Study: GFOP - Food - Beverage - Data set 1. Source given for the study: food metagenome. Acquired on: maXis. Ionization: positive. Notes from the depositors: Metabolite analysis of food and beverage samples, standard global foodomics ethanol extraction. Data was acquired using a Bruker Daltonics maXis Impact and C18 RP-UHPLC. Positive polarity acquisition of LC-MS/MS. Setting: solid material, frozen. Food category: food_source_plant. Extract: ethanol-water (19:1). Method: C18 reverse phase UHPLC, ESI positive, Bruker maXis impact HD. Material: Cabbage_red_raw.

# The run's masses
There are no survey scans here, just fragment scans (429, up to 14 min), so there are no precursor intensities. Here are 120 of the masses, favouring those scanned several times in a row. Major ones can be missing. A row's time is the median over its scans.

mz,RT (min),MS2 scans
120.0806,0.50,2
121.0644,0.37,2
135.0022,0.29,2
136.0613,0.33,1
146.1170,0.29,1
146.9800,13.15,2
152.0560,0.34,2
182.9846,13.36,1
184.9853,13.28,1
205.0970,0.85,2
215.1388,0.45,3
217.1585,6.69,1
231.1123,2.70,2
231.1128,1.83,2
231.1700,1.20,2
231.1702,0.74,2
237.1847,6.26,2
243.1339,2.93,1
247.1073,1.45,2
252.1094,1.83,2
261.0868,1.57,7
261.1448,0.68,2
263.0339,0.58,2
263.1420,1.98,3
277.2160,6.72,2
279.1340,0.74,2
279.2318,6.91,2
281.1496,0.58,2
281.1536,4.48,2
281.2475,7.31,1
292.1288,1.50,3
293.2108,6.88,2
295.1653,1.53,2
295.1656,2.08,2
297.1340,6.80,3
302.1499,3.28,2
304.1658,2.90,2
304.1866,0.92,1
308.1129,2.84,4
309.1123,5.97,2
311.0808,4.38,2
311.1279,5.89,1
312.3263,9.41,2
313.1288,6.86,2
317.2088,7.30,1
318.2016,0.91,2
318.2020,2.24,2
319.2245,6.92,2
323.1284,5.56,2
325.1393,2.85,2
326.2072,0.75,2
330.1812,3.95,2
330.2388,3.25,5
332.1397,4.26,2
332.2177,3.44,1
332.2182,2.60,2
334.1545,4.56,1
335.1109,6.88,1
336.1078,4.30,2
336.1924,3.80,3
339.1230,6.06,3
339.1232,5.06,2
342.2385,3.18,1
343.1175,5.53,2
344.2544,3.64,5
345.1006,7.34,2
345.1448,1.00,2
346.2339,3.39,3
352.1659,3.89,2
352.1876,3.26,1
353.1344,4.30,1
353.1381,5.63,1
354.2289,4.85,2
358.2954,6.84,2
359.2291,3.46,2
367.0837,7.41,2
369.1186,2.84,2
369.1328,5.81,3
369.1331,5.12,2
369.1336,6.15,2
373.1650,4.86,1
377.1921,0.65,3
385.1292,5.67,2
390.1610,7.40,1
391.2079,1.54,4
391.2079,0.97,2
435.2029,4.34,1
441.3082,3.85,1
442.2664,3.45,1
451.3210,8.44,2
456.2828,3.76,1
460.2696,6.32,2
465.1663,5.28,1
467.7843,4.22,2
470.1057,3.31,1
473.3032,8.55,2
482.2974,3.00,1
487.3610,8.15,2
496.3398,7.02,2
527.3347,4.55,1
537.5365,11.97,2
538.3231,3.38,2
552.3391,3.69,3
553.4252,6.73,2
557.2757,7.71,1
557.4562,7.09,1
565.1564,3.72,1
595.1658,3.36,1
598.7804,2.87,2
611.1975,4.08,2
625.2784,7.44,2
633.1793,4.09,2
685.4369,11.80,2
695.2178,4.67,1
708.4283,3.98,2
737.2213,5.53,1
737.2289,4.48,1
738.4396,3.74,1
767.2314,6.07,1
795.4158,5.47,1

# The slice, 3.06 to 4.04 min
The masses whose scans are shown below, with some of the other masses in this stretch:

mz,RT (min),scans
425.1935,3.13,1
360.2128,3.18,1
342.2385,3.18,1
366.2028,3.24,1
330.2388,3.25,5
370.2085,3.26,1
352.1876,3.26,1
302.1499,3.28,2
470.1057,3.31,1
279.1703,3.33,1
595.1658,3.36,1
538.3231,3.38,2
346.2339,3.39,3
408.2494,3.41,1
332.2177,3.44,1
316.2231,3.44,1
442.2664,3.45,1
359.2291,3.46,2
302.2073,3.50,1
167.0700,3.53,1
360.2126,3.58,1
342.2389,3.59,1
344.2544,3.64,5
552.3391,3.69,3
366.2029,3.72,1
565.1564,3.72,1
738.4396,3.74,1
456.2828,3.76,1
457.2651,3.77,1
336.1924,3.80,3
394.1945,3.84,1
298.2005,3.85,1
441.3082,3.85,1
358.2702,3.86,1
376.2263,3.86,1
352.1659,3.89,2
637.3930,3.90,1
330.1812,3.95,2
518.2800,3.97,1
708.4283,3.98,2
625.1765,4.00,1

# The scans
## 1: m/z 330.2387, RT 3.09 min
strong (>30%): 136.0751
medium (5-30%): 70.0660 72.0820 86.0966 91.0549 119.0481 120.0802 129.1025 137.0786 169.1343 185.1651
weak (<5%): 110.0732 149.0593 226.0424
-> Ion C16H32N3O4+, likely [M+H]+ of C16H31N3O4; structure open.
Peak assignments: m/z 185.1651 C10H21N2O+; m/z 136.0751 C8H10NO+; m/z 129.1025 C6H13N2O+; m/z 120.0802 C8H10N+; m/z 119.0481 C8H7O+; m/z 91.0549 C7H7+; m/z 86.0966 C5H12N+; m/z 70.0660 C4H8N+

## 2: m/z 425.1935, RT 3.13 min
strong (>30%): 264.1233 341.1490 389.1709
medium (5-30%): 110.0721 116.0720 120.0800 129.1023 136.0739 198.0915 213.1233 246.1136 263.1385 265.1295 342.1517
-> Ion C20H29N2O8+, likely [M+H]+ of C20H28N2O8; structure open.
Chance of each structure for C20H28N2O8 [M+H]+: O=C(CNC(Cc1ccccc1)C(=O)N1CCCC1C(=O)O)C(O)C(O)C(O)CO (in silico) (0.19); O=C(O)C1CCCN1C(=O)C(Cc1ccccc1)NCC1(O)OC(CO)C(O)C1O (in silico) (0.04); not listed (0.77)
Peak assignments: m/z 389.1709 C20H25N2O6+; m/z 341.1490 C19H21N2O4+; m/z 264.1233 C14H18NO4+; m/z 263.1385 C14H19N2O3+; m/z 213.1233 C10H17N2O3+; m/z 198.0915 C13H12NO+; m/z 129.1023 C6H13N2O+; m/z 120.0800 C8H10N+

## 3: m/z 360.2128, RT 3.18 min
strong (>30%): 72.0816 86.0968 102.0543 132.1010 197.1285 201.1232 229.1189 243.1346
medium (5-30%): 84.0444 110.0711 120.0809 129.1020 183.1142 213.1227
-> Ion formula C16H30N3O6+; adduct and structure open.
Peak assignments: m/z 213.1227 C10H17N2O3+; m/z 201.1232 C9H17N2O3+; m/z 197.1285 C10H17N2O2+; m/z 132.1010 C6H14NO2+; m/z 129.1020 C6H13N2O+; m/z 120.0809 C8H10N+; m/z 110.0711 C5H8N3+; m/z 102.0543 C4H8NO2+; m/z 86.0968 C5H12N+; m/z 84.0444 C4H6NO+; m/z 72.0816 C4H10N+

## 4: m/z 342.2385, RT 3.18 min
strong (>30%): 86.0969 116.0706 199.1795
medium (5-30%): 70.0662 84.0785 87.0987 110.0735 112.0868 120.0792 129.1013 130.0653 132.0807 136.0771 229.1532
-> Tentatively Ile-Ile-Pro, CCC(C)C(N)C(=O)NC(C(=O)N1CCCC1C(=O)O)C(C)CC or a related isomer (C17H31N3O4, [M+H]+). Likely class: Carboxylic acids and derivatives.
Chance of each structure for C17H31N3O4 [M+H]+: Ile-Ile-Pro, CCC(C)C(N)C(=O)NC(C(=O)N1CCCC1C(=O)O)C(C)CC (0.25); Ile-Leu-Pro, CCC(C)C(N)C(=O)NC(CC(C)C)C(=O)N1CCCC1C(=O)O (0.08); Leu-Ile-Pro, CCC(C)C(NC(=O)C(N)CC(C)C)C(=O)N1CCCC1C(=O)O (0.05); Leu-Leu-Pro, CC(C)CC(N)C(=O)NC(CC(C)C)C(=O)N1CCCC1C(=O)O (0.05); not listed (0.57)
Peak assignments: m/z 199.1795 C11H23N2O+; m/z 132.0807 C9H10N+; m/z 130.0653 C9H8N+; m/z 129.1013 C6H13N2O+; m/z 116.0706 C5H10NO2+; m/z 112.0868 C5H10N3+; m/z 86.0969 C5H12N+

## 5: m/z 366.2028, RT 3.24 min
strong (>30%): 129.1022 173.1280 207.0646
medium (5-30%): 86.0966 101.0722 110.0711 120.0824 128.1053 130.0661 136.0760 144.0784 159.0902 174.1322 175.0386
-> Ion C18H28N3O5+, likely [M+H]+ of C18H27N3O5; structure open.
Peak assignments: m/z 207.0646 C11H11O4+; m/z 175.0386 C10H7O3+; m/z 173.1280 C8H17N2O2+; m/z 136.0760 C8H10NO+; m/z 129.1022 C6H13N2O+; m/z 110.0711 C5H8N3+; m/z 86.0966 C5H12N+

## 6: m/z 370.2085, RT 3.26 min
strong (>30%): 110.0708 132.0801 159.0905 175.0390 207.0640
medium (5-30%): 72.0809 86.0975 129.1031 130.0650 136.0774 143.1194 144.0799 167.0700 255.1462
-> Fragments with one fitting formula: 132.0801 C9H10N+, 130.0650 C9H8N+, 110.0708 C5H8N3+, 72.0809 C4H10N+. Commonly read as 130.0650 (indole methylene), 110.0708 (histidine immonium), though other structures fit.

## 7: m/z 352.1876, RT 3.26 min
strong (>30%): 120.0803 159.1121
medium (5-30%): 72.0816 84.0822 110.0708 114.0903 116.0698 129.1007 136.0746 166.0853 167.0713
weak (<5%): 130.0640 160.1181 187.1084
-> Tentatively Ser-Val-Phe, CC(C)C(NC(=O)C(N)CO)C(=O)NC(Cc1ccccc1)C(=O)O or a related isomer (C17H25N3O5, [M+H]+). A better scan would help confirm this.
Peak assignments: m/z 187.1084 C8H15N2O3+; m/z 166.0853 C9H12NO2+; m/z 159.1121 C7H15N2O2+; m/z 136.0746 C8H10NO+; m/z 130.0640 C9H8N+; m/z 120.0803 C8H10N+; m/z 116.0698 C5H10NO2+; m/z 114.0903 C6H12NO+; m/z 110.0708 C5H8N3+; m/z 72.0816 C4H10N+

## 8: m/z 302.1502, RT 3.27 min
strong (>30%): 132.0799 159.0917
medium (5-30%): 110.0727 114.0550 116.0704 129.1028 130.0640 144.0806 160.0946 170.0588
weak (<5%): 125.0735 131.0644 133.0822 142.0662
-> Likely trp-pro, NC(Cc1c[nH]c2ccccc12)C(=O)N1CCCC1C(=O)O or a close isomer (C16H19N3O3, [M+H]+). Likely class: Carboxylic acids and derivatives. A better scan would help confirm this.
Peak assignments: m/z 170.0588 C11H8NO+; m/z 159.0917 C10H11N2+; m/z 144.0806 C10H10N+; m/z 132.0799 C9H10N+; m/z 130.0640 C9H8N+; m/z 129.1028 C6H13N2O+; m/z 116.0704 C5H10NO2+; m/z 114.0550 C5H8NO2+

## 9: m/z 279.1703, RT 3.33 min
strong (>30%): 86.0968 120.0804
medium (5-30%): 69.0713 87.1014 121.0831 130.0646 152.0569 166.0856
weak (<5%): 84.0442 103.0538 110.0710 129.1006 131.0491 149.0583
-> Formula C15H22N2O3, ion [M+H]+. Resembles H-Leu-Phe-OH (CC(C)CC(N)C(=O)NC(Cc1ccccc1)C(=O)O) but not peak for peak; possibly an isomer.
Peak assignments: m/z 166.0856 C9H12NO2+; m/z 120.0804 C8H10N+; m/z 86.0968 C5H12N+; m/z 84.0442 C4H6NO+

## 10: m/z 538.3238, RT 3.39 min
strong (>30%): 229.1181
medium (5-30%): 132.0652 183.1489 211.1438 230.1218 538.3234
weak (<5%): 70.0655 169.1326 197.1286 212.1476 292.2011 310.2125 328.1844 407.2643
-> Ion C26H44N5O7+, likely [M+H]+ of C26H43N5O7; structure open.
Chance of each structure for C26H43N5O7 [M+H]+: CC(C)CC(N)C(=O)N1CCCC1C(=O)NC(C(=O)N1CCCC1C(=O)N1CC(O)CC1C(=O)O)C(C)C (in silico) (0.11); not listed (0.89)
Peak assignments: m/z 538.3234 precursor; m/z 407.2643 C21H35N4O4+; m/z 310.2125 C16H28N3O3+; m/z 229.1181 C10H17N2O4+; m/z 211.1438 C11H19N2O2+; m/z 183.1489 C10H19N2O+; m/z 132.0652 C5H10NO3+; m/z 70.0655 C4H8N+

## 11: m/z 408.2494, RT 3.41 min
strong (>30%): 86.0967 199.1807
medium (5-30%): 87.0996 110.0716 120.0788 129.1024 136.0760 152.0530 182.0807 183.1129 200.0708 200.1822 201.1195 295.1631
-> Tentatively Ile-Ile-Tyr, CCC(C)C(N)C(=O)NC(C(=O)NC(Cc1ccc(O)cc1)C(=O)O)C(C)CC or a related isomer (C21H33N3O5, [M+H]+). Likely class: Polypeptides.
Chance of each structure for C21H33N3O5 [M+H]+: Ile-Ile-Tyr, CCC(C)C(N)C(=O)NC(C(=O)NC(Cc1ccc(O)cc1)C(=O)O)C(C)CC (0.13); Ile-Leu-Tyr, CCC(C)C(N)C(=O)NC(CC(C)C)C(=O)NC(Cc1ccc(O)cc1)C(=O)O (0.08); Leu-Leu-Tyr, CC(C)CC(N)C(=O)NC(CC(C)C)C(=O)NC(Cc1ccc(O)cc1)C(=O)O (0.06); Leu-Ile-Tyr, CCC(C)C(NC(=O)C(N)CC(C)C)C(=O)NC(Cc1ccc(O)cc1)C(=O)O (0.06); not listed (0.67)
Peak assignments: m/z 200.0708 C12H10NO2+; m/z 199.1807 C11H23N2O+; m/z 183.1129 C9H15N2O2+; m/z 182.0807 C9H12NO3+; m/z 136.0760 C8H10NO+; m/z 129.1024 C6H13N2O+; m/z 110.0716 C5H8N3+; m/z 86.0967 C5H12N+

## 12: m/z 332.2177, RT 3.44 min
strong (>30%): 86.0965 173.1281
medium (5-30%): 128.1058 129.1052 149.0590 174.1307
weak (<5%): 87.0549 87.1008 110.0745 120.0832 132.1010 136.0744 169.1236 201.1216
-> Ion C15H30N3O5+, likely [M+H]+ of C15H29N3O5; structure open.
Chance of each structure for C15H29N3O5 [M+H]+: Ser-Ile-Ile, CCC(C)C(NC(=O)C(NC(=O)C(N)CO)C(C)CC)C(=O)O (0.16); Ser-Ile-Leu, CCC(C)C(NC(=O)C(N)CO)C(=O)NC(CC(C)C)C(=O)O (0.10); Ser-Leu-Leu, CC(C)CC(NC(=O)C(CC(C)C)NC(=O)C(N)CO)C(=O)O (0.04); Ser-Leu-Ile, CCC(C)C(NC(=O)C(CC(C)C)NC(=O)C(N)CO)C(=O)O (0.04); not listed (0.66)
Peak assignments: m/z 173.1281 C8H17N2O2+; m/z 149.0590 C9H9O2+; m/z 86.0965 C5H12N+

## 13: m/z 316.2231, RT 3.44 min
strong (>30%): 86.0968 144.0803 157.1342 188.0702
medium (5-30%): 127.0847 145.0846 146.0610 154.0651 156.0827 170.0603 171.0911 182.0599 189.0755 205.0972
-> Ion C15H30N3O4+, likely [M+H]+ of C15H29N3O4; structure open. A better scan would help confirm this.
Chance of each structure for C15H29N3O4 [M+H]+: Ala-Leu-Leu, CC(C)CC(NC(=O)C(CC(C)C)NC(=O)C(C)N)C(=O)O (0.10); Ala-Leu-Ile, CCC(C)C(NC(=O)C(CC(C)C)NC(=O)C(C)N)C(=O)O (0.04); Ala-Ile-Ile, CCC(C)C(NC(=O)C(NC(=O)C(C)N)C(C)CC)C(=O)O (0.03); Ala-Ile-Leu, CCC(C)C(NC(=O)C(C)N)C(=O)NC(CC(C)C)C(=O)O (0.03); not listed (0.80)
Peak assignments: m/z 171.0911 C11H11N2+; m/z 170.0603 C11H8NO+; m/z 157.1342 C8H17N2O+; m/z 154.0651 C11H8N+; m/z 144.0803 C10H10N+; m/z 86.0968 C5H12N+

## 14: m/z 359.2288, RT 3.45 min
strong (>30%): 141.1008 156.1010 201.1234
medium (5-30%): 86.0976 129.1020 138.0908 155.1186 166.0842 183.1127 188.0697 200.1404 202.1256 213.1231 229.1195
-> Tentatively Asn-Ile-Leu, CCC(C)C(NC(=O)C(N)CC(N)=O)C(=O)NC(CC(C)C)C(=O)O or a related isomer (C16H30N4O5, [M+H]+). Likely class: Polypeptides.
Peak assignments: m/z 213.1231 C10H17N2O3+; m/z 201.1234 C9H17N2O3+; m/z 188.0697 C11H10NO2+; m/z 183.1127 C9H15N2O2+; m/z 156.1010 C8H14NO2+; m/z 155.1186 C8H15N2O+; m/z 138.0908 C8H12NO+; m/z 129.1020 C6H13N2O+

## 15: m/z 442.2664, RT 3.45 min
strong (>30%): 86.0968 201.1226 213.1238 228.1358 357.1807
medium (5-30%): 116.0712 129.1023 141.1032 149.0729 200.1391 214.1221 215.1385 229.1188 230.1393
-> Fragments with one fitting formula: 129.1023 C6H13N2O+, 86.0968 C5H12N+. Commonly read as 86.0968 (leucine or isoleucine immonium), though other structures fit.

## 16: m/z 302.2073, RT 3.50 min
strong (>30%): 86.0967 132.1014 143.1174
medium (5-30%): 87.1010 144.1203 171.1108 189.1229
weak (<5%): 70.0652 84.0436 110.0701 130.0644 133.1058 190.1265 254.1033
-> Ion C14H28N3O4+, likely [M+H]+ of C14H27N3O4; structure open.
Chance of each structure for C14H27N3O4 [M+H]+: Gly-Ile-Ile, CCC(C)C(NC(=O)C(NC(=O)CN)C(C)CC)C(=O)O (0.17); Gly-Leu-Ile, CCC(C)C(NC(=O)C(CC(C)C)NC(=O)CN)C(=O)O (0.05); Gly-Ile-Leu, CCC(C)C(NC(=O)CN)C(=O)NC(CC(C)C)C(=O)O (0.04); not listed (0.74)
Peak assignments: m/z 189.1229 C8H17N2O3+; m/z 143.1174 C7H15N2O+; m/z 132.1014 C6H14NO2+; m/z 86.0967 C5H12N+

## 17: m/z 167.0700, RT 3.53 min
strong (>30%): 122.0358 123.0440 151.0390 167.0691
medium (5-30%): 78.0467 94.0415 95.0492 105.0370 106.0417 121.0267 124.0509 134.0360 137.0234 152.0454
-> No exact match. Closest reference: 4-Allylpyrocatechol, C=CCc1ccc(O)c(O)c1 ([M+H]+ 151.0754), shifted by +15.9949 (+O). Ion C9H11O3+, neutral C9H10O3. The formula is firmer than the structure.
Peak assignments: m/z 167.0691 precursor; m/z 151.0390 C8H7O3+; m/z 124.0509 C7H8O2+•; m/z 123.0440 C7H7O2+; m/z 122.0358 C7H6O2+•; m/z 106.0417 C7H6O+•; m/z 95.0492 C6H7O+

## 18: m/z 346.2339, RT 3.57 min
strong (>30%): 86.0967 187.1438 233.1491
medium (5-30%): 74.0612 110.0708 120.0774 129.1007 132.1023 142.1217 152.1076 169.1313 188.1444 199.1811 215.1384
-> Tentatively Thr-Leu-Ile, CCC(C)C(NC(=O)C(CC(C)C)NC(=O)C(N)C(C)O)C(=O)O or a related isomer (C16H31N3O5, [M+H]+). Likely class: Polypeptides.
Peak assignments: m/z 233.1491 C10H21N2O4+; m/z 215.1384 C10H19N2O3+; m/z 199.1811 C11H23N2O+; m/z 187.1438 C9H19N2O2+; m/z 152.1076 C9H14NO+; m/z 142.1217 C8H16NO+; m/z 132.1023 C6H14NO2+; m/z 120.0774 C3H10N3O2+; m/z 110.0708 C5H8N3+; m/z 86.0967 C5H12N+

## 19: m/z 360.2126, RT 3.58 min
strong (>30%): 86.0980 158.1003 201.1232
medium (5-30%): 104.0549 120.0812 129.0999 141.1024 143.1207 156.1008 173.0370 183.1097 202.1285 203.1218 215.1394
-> Ion C16H30N3O6+, likely [M+H]+ of C16H29N3O6; structure open. Likely class: Polypeptides. A better scan would help confirm this.
Chance of each structure for C16H29N3O6 [M+H]+: Asp-Ile-Ile, CCC(C)C(NC(=O)C(NC(=O)C(N)CC(=O)O)C(C)CC)C(=O)O (0.10); Asp-Leu-Ile, CCC(C)C(NC(=O)C(CC(C)C)NC(=O)C(N)CC(=O)O)C(=O)O (0.07); Asp-Leu-Leu, CC(C)CC(NC(=O)C(CC(C)C)NC(=O)C(N)CC(=O)O)C(=O)O (0.07); Asp-Ile-Leu, CCC(C)C(NC(=O)C(N)CC(=O)O)C(=O)NC(CC(C)C)C(=O)O (0.07); not listed (0.69)
Peak assignments: m/z 215.1394 C10H19N2O3+; m/z 201.1232 C9H17N2O3+; m/z 156.1008 C8H14NO2+; m/z 141.1024 C7H13N2O+; m/z 120.0812 C8H10N+

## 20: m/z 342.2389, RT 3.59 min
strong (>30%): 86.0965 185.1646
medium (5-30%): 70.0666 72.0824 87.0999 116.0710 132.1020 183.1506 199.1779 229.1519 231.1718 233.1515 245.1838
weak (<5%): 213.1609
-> Ion C17H32N3O4+, likely [M+H]+ of C17H31N3O4; structure open. Likely class: Carboxylic acids and derivatives.
Peak assignments: m/z 231.1718 C14H21N3+•; m/z 185.1646 C10H21N2O+; m/z 132.1020 C6H14NO2+; m/z 116.0710 C5H10NO2+; m/z 86.0965 C5H12N+

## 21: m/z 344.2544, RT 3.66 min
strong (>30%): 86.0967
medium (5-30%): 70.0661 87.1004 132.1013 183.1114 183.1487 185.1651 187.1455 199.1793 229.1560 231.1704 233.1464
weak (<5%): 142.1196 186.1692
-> Tentatively Leu-Val-Ile, CCC(C)C(NC(=O)C(NC(=O)C(N)CC(C)C)C(C)C)C(=O)O or a related isomer (C17H33N3O4, [M+H]+).
Peak assignments: m/z 231.1704 C11H23N2O3+; m/z 199.1793 C11H23N2O+; m/z 185.1651 C10H21N2O+; m/z 183.1487 C10H19N2O+; m/z 132.1013 C6H14NO2+; m/z 86.0967 C5H12N+

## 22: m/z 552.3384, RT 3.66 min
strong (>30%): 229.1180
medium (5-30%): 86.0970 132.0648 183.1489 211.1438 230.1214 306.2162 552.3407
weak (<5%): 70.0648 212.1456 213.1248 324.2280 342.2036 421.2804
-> Ion C27H46N5O7+, likely [M+H]+ of C27H45N5O7; structure open. Likely class: Polypeptides.
Peak assignments: m/z 552.3407 precursor; m/z 306.2162 C17H28N3O2+; m/z 229.1180 C10H17N2O4+; m/z 211.1438 C11H19N2O2+; m/z 183.1489 C10H19N2O+; m/z 132.0648 C5H10NO3+; m/z 86.0970 C5H12N+

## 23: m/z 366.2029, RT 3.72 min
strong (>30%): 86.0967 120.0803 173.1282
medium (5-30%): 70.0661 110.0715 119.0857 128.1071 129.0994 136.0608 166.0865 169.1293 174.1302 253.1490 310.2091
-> Ion C18H28N3O5+, likely [M+H]+ of C18H27N3O5; structure open. Likely class: Polypeptides.
Chance of each structure for C18H27N3O5 [M+H]+: Ser-Leu-Phe, CC(C)CC(NC(=O)C(N)CO)C(=O)NC(Cc1ccccc1)C(=O)O (0.21); Ser-Ile-Phe, CCC(C)C(NC(=O)C(N)CO)C(=O)NC(Cc1ccccc1)C(=O)O (0.05); Leu-Ser-Phe, CC(C)CC(N)C(=O)NC(CO)C(=O)NC(Cc1ccccc1)C(=O)O (0.03); not listed (0.71)
Peak assignments: m/z 173.1282 C8H17N2O2+; m/z 166.0865 C9H12NO2+; m/z 136.0608 C4H10NO4+; m/z 128.1071 C7H14NO+; m/z 120.0803 C8H10N+; m/z 119.0857 C9H11+; m/z 110.0715 C5H8N3+; m/z 86.0967 C5H12N+

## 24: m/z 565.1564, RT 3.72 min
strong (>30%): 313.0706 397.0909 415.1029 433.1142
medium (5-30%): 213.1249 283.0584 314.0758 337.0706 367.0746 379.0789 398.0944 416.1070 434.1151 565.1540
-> Ion C26H29O14+, likely [M+H]+ of C26H28O14; structure open. Likely class: Flavonoids.
Chance of each structure for C26H28O14 [M+H]+: Isovitexin 2''-O-arabinoside, O=c1cc(-c2ccc(O)cc2)oc2cc(O)c(C3OC(CO)C(O)C(O)C3OC3OCC(O)C(O)C3O)c(O)c12 (0.10); O=c1cc(-c2ccc(O)cc2)oc2c(C3OC(CO)C(O)C(O)C3OC3OCC(O)C(O)C3O)c(O)cc(O)c12 (0.06); O=c1cc(-c2ccc(O)cc2)oc2c(C3OC(CO)C(O)C(O)C3OC3OC(CO)C(O)C3O)c(O)cc(O)c12 (0.04); not listed (0.80)
Peak assignments: m/z 565.1540 precursor; m/z 415.1029 C21H19O9+; m/z 397.0909 C21H17O8+; m/z 337.0706 C19H13O6+; m/z 313.0706 C17H13O6+

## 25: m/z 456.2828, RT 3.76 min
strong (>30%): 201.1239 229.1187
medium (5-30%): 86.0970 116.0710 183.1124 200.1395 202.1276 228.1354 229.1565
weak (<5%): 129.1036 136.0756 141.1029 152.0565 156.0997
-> Ion formula C21H38N5O6+; adduct and structure open. A better scan would help confirm this.
Peak assignments: m/z 229.1565 C14H19N3+•; m/z 229.1187 C10H17N2O4+; m/z 201.1239 C9H17N2O3+; m/z 200.1395 C9H18N3O2+; m/z 183.1124 C9H15N2O2+; m/z 141.1029 C7H13N2O+; m/z 116.0710 C5H10NO2+; m/z 86.0970 C5H12N+

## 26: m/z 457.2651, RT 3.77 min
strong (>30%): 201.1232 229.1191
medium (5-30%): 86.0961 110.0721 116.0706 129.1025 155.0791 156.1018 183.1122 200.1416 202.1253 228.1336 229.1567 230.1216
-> Best ion formula, uncertain: C21H37N4O7+. Another ion of the same compound would help confirm this.
Peak assignments: m/z 229.1567 C14H19N3+•; m/z 228.1336 C10H18N3O3+; m/z 201.1232 C9H17N2O3+; m/z 183.1122 C9H15N2O2+; m/z 156.1018 C8H14NO2+; m/z 129.1025 C6H13N2O+; m/z 116.0706 C5H10NO2+; m/z 86.0961 C5H12N+

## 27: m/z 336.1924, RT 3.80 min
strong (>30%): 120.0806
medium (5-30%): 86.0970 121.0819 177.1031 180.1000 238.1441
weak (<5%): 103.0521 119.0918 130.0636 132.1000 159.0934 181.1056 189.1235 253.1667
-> Ion C17H26N3O4+, likely [M+H]+ of C17H25N3O4; structure open.
Chance of each structure for C17H25N3O4 [M+H]+: Gly-Phe-Leu, CC(C)CC(NC(=O)C(Cc1ccccc1)NC(=O)CN)C(=O)O (0.20); Gly-Phe-Ile, CCC(C)C(NC(=O)C(Cc1ccccc1)NC(=O)CN)C(=O)O (0.06); Phe-Gly-Leu, CC(C)CC(NC(=O)CNC(=O)C(N)Cc1ccccc1)C(=O)O (0.03); not listed (0.71)
Peak assignments: m/z 238.1441 C13H20NO3+; m/z 120.0806 C8H10N+; m/z 86.0970 C5H12N+

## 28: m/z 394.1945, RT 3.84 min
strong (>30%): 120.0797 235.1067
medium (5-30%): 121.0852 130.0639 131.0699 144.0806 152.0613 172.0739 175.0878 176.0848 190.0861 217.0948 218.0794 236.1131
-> Fragments with one fitting formula: 144.0806 C10H10N+.

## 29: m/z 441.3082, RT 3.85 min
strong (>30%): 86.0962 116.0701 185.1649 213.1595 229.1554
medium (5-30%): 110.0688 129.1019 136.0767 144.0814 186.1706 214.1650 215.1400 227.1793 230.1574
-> Ion C22H41N4O5+, likely [M+H]+ of C22H40N4O5; structure open.
Peak assignments: m/z 227.1793 C17H23+; m/z 213.1595 C11H21N2O2+; m/z 185.1649 C10H21N2O+; m/z 144.0814 C10H10N+; m/z 129.1019 C6H13N2O+; m/z 116.0701 C5H10NO2+; m/z 86.0962 C5H12N+

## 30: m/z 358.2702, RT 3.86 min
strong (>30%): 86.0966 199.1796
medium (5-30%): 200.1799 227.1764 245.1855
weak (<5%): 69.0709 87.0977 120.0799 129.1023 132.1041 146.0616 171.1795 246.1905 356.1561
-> Ion C18H36N3O4+, likely [M+H]+ of C18H35N3O4; structure open.
Chance of each structure for C18H35N3O4 [M+H]+: Leu-leu-leu, CC(C)CC(N)C(=O)NC(CC(C)C)C(=O)NC(CC(C)C)C(=O)O (0.15); Ile-Ile-Ile, CCC(C)C(N)C(=O)NC(C(=O)NC(C(=O)O)C(C)CC)C(C)CC (0.04); not listed (0.81)
Peak assignments: m/z 245.1855 C12H25N2O3+; m/z 199.1796 C11H23N2O+; m/z 86.0966 C5H12N+

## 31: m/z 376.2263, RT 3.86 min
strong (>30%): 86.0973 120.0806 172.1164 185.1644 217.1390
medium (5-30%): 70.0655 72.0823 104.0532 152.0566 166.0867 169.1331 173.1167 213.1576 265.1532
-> Ion formula C17H34N3O4S+; adduct and structure open. A better scan would help confirm this.

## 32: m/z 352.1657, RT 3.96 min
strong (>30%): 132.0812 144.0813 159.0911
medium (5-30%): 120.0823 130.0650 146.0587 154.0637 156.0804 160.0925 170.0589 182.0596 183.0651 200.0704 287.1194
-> Likely Trp-Phe, NC(Cc1c[nH]c2ccccc12)C(=O)NC(Cc1ccccc1)C(=O)O or a close isomer (C20H21N3O3, [M+H]+). Likely class: Carboxylic acids and derivatives.
Peak assignments: m/z 200.0704 C12H10NO2+; m/z 182.0596 C12H8NO+; m/z 170.0589 C11H8NO+; m/z 159.0911 C10H11N2+; m/z 156.0804 C11H10N+; m/z 144.0813 C10H10N+; m/z 132.0812 C9H10N+; m/z 130.0650 C9H8N+

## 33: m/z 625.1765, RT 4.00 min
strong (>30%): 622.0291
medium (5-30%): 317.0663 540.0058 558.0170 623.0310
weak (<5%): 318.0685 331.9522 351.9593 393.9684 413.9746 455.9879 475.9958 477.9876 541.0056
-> Ion formula C28H33O16+; adduct and structure open. Much of the strong signal is not assigned to this ion.

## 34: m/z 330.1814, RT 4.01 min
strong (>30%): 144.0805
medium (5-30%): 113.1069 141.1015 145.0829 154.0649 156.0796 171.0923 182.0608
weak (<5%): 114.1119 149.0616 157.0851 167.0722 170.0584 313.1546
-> Ion C18H24N3O3+, likely [M+H]+ of C18H23N3O3; structure open. Likely class: Carboxylic acids and derivatives.
Chance of each structure for C18H23N3O3 [M+H]+: CC(C)CC(NC(=O)C1Cc2c([nH]c3ccccc23)CN1)C(=O)O (in silico) (0.10); CCC(C)C(NC(=O)C1Cc2c([nH]c3ccccc23)CN1)C(=O)O (in silico) (0.03); not listed (0.87)
Peak assignments: m/z 171.0923 C11H11N2+; m/z 156.0796 C11H10N+; m/z 154.0649 C11H8N+; m/z 144.0805 C10H10N+; m/z 141.1015 C7H13N2O+; m/z 113.1069 C6H13N2+

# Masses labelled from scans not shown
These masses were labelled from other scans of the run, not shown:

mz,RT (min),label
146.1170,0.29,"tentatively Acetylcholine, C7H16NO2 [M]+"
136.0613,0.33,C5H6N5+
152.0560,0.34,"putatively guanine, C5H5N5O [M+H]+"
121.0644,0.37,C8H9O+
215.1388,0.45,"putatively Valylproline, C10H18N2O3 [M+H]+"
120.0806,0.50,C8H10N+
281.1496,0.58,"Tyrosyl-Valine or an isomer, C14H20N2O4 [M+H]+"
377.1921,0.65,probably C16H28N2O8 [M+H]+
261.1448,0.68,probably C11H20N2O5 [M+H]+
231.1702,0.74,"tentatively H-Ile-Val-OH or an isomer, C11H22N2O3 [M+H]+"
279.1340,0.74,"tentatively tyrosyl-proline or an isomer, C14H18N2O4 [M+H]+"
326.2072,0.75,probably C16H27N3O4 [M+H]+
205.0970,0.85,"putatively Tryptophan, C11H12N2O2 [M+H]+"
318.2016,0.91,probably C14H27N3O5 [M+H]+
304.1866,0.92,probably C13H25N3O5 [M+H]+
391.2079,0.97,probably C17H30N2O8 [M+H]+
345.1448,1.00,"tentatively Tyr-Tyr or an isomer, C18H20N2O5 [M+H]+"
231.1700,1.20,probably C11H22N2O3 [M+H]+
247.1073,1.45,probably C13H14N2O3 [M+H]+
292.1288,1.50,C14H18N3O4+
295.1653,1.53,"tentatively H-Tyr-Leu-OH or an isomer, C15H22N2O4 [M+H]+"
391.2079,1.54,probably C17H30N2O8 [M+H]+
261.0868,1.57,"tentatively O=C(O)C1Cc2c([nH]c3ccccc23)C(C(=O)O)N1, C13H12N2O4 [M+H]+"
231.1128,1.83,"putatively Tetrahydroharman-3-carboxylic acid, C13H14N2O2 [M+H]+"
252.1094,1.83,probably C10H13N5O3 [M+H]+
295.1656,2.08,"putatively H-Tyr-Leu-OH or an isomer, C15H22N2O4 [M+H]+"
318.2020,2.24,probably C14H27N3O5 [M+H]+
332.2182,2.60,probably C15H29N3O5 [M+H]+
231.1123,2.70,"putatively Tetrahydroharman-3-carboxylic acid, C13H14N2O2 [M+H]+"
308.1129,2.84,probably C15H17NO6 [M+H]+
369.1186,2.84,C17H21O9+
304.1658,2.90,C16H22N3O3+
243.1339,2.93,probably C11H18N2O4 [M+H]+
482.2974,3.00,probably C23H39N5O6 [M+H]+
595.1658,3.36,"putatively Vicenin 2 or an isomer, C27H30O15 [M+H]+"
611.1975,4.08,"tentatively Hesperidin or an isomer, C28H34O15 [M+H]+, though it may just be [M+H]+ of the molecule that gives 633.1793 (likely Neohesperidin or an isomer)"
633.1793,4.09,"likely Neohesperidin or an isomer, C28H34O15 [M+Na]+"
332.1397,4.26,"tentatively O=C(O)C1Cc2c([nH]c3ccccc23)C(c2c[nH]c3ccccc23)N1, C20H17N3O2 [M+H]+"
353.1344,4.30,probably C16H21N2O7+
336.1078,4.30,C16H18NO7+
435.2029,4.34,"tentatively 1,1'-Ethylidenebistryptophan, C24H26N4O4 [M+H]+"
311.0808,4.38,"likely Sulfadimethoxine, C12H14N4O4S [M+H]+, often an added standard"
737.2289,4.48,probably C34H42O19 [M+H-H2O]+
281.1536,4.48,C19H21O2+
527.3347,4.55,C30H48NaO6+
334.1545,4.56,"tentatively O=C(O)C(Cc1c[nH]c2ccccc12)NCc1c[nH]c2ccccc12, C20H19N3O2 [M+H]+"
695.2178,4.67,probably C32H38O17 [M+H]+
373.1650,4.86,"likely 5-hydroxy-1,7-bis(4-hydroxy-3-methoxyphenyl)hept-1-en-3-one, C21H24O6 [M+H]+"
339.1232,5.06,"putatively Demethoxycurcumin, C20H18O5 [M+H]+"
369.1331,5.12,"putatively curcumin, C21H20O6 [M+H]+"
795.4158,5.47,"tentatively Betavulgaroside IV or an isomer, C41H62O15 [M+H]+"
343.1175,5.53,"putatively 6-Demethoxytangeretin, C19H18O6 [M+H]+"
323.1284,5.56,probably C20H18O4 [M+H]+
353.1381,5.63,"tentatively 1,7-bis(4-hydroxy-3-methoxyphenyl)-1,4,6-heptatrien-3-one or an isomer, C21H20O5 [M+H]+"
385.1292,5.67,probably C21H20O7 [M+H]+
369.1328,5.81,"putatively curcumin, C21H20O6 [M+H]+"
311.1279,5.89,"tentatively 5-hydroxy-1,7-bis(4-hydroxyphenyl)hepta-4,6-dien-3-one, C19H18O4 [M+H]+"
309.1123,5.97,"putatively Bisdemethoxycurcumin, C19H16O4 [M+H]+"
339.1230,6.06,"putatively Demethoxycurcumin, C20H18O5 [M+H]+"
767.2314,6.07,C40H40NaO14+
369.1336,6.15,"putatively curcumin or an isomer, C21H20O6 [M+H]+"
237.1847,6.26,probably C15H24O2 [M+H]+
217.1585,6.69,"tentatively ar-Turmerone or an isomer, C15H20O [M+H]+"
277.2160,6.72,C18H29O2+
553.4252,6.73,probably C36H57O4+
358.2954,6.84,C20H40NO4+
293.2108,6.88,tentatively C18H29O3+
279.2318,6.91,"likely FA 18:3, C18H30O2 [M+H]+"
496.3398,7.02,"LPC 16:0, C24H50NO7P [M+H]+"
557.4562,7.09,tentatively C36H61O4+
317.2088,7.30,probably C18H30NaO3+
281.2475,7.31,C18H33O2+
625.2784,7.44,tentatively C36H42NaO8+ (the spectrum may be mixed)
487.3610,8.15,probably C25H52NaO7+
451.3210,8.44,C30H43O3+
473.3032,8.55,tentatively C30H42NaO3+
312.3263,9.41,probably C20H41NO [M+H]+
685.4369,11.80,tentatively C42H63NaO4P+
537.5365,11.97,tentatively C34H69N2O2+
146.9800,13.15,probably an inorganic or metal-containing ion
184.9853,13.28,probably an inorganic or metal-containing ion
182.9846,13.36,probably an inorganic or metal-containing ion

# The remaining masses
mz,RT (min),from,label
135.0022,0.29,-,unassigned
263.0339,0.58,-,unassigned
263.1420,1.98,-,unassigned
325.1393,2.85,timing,probably [M+NH4]+ of the molecule that gives 308.1129 (C15H17NO6)
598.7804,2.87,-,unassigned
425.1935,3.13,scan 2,probably C20H28N2O8 [M+H]+
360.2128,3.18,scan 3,C16H30N3O6+
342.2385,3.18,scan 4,"tentatively Ile-Ile-Pro or an isomer, C17H31N3O4 [M+H]+"
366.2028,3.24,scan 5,probably C18H27N3O5 [M+H]+
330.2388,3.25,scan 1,probably C16H31N3O4 [M+H]+
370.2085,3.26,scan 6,unassigned
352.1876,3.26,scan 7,"tentatively Ser-Val-Phe or an isomer, C17H25N3O5 [M+H]+"
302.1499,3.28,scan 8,"likely trp-pro or an isomer, C16H19N3O3 [M+H]+"
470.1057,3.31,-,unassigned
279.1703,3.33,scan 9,"tentatively H-Leu-Phe-OH or an isomer, C15H22N2O3 [M+H]+"
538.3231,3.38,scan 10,probably C26H43N5O7 [M+H]+
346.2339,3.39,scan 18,"tentatively Thr-Leu-Ile or an isomer, C16H31N3O5 [M+H]+"
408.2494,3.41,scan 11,"tentatively Ile-Ile-Tyr or an isomer, C21H33N3O5 [M+H]+"
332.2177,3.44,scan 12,probably C15H29N3O5 [M+H]+
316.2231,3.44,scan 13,probably C15H29N3O4 [M+H]+
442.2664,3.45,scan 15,unassigned
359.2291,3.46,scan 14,"tentatively Asn-Ile-Leu or an isomer, C16H30N4O5 [M+H]+"
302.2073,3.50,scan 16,probably C14H27N3O4 [M+H]+
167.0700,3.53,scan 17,probably C9H10O3 [M+H]+
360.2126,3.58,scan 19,probably C16H29N3O6 [M+H]+
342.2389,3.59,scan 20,probably C17H31N3O4 [M+H]+
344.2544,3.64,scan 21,"tentatively Leu-Val-Ile or an isomer, C17H33N3O4 [M+H]+"
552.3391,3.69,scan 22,probably C27H45N5O7 [M+H]+
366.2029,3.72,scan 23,probably C18H27N3O5 [M+H]+
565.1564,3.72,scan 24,probably C26H28O14 [M+H]+
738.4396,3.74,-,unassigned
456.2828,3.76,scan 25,probably C21H38N5O6+
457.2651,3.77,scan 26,tentatively C21H37N4O7+
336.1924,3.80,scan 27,probably C17H25N3O4 [M+H]+
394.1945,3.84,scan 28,unassigned
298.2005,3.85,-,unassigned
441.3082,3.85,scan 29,probably C22H40N4O5 [M+H]+
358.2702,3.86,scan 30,probably C18H35N3O4 [M+H]+
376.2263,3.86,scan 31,probably C17H34N3O4S+
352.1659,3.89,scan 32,"likely Trp-Phe or an isomer, C20H21N3O3 [M+H]+"
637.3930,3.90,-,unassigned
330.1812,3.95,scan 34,probably C18H23N3O3 [M+H]+
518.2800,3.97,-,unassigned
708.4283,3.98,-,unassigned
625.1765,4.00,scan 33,probably C28H33O16+ (the spectrum may be mixed)
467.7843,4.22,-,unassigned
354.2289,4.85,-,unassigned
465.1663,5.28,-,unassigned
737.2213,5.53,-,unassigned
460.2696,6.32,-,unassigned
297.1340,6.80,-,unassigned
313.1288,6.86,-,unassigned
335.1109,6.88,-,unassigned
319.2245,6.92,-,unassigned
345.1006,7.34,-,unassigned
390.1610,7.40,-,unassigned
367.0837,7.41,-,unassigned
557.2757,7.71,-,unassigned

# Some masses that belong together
- At 2.84 min, 2 masses probably come from one molecule, C15H17NO6: 308.1129 [M+H]+ and 325.1393 [M+NH4]+.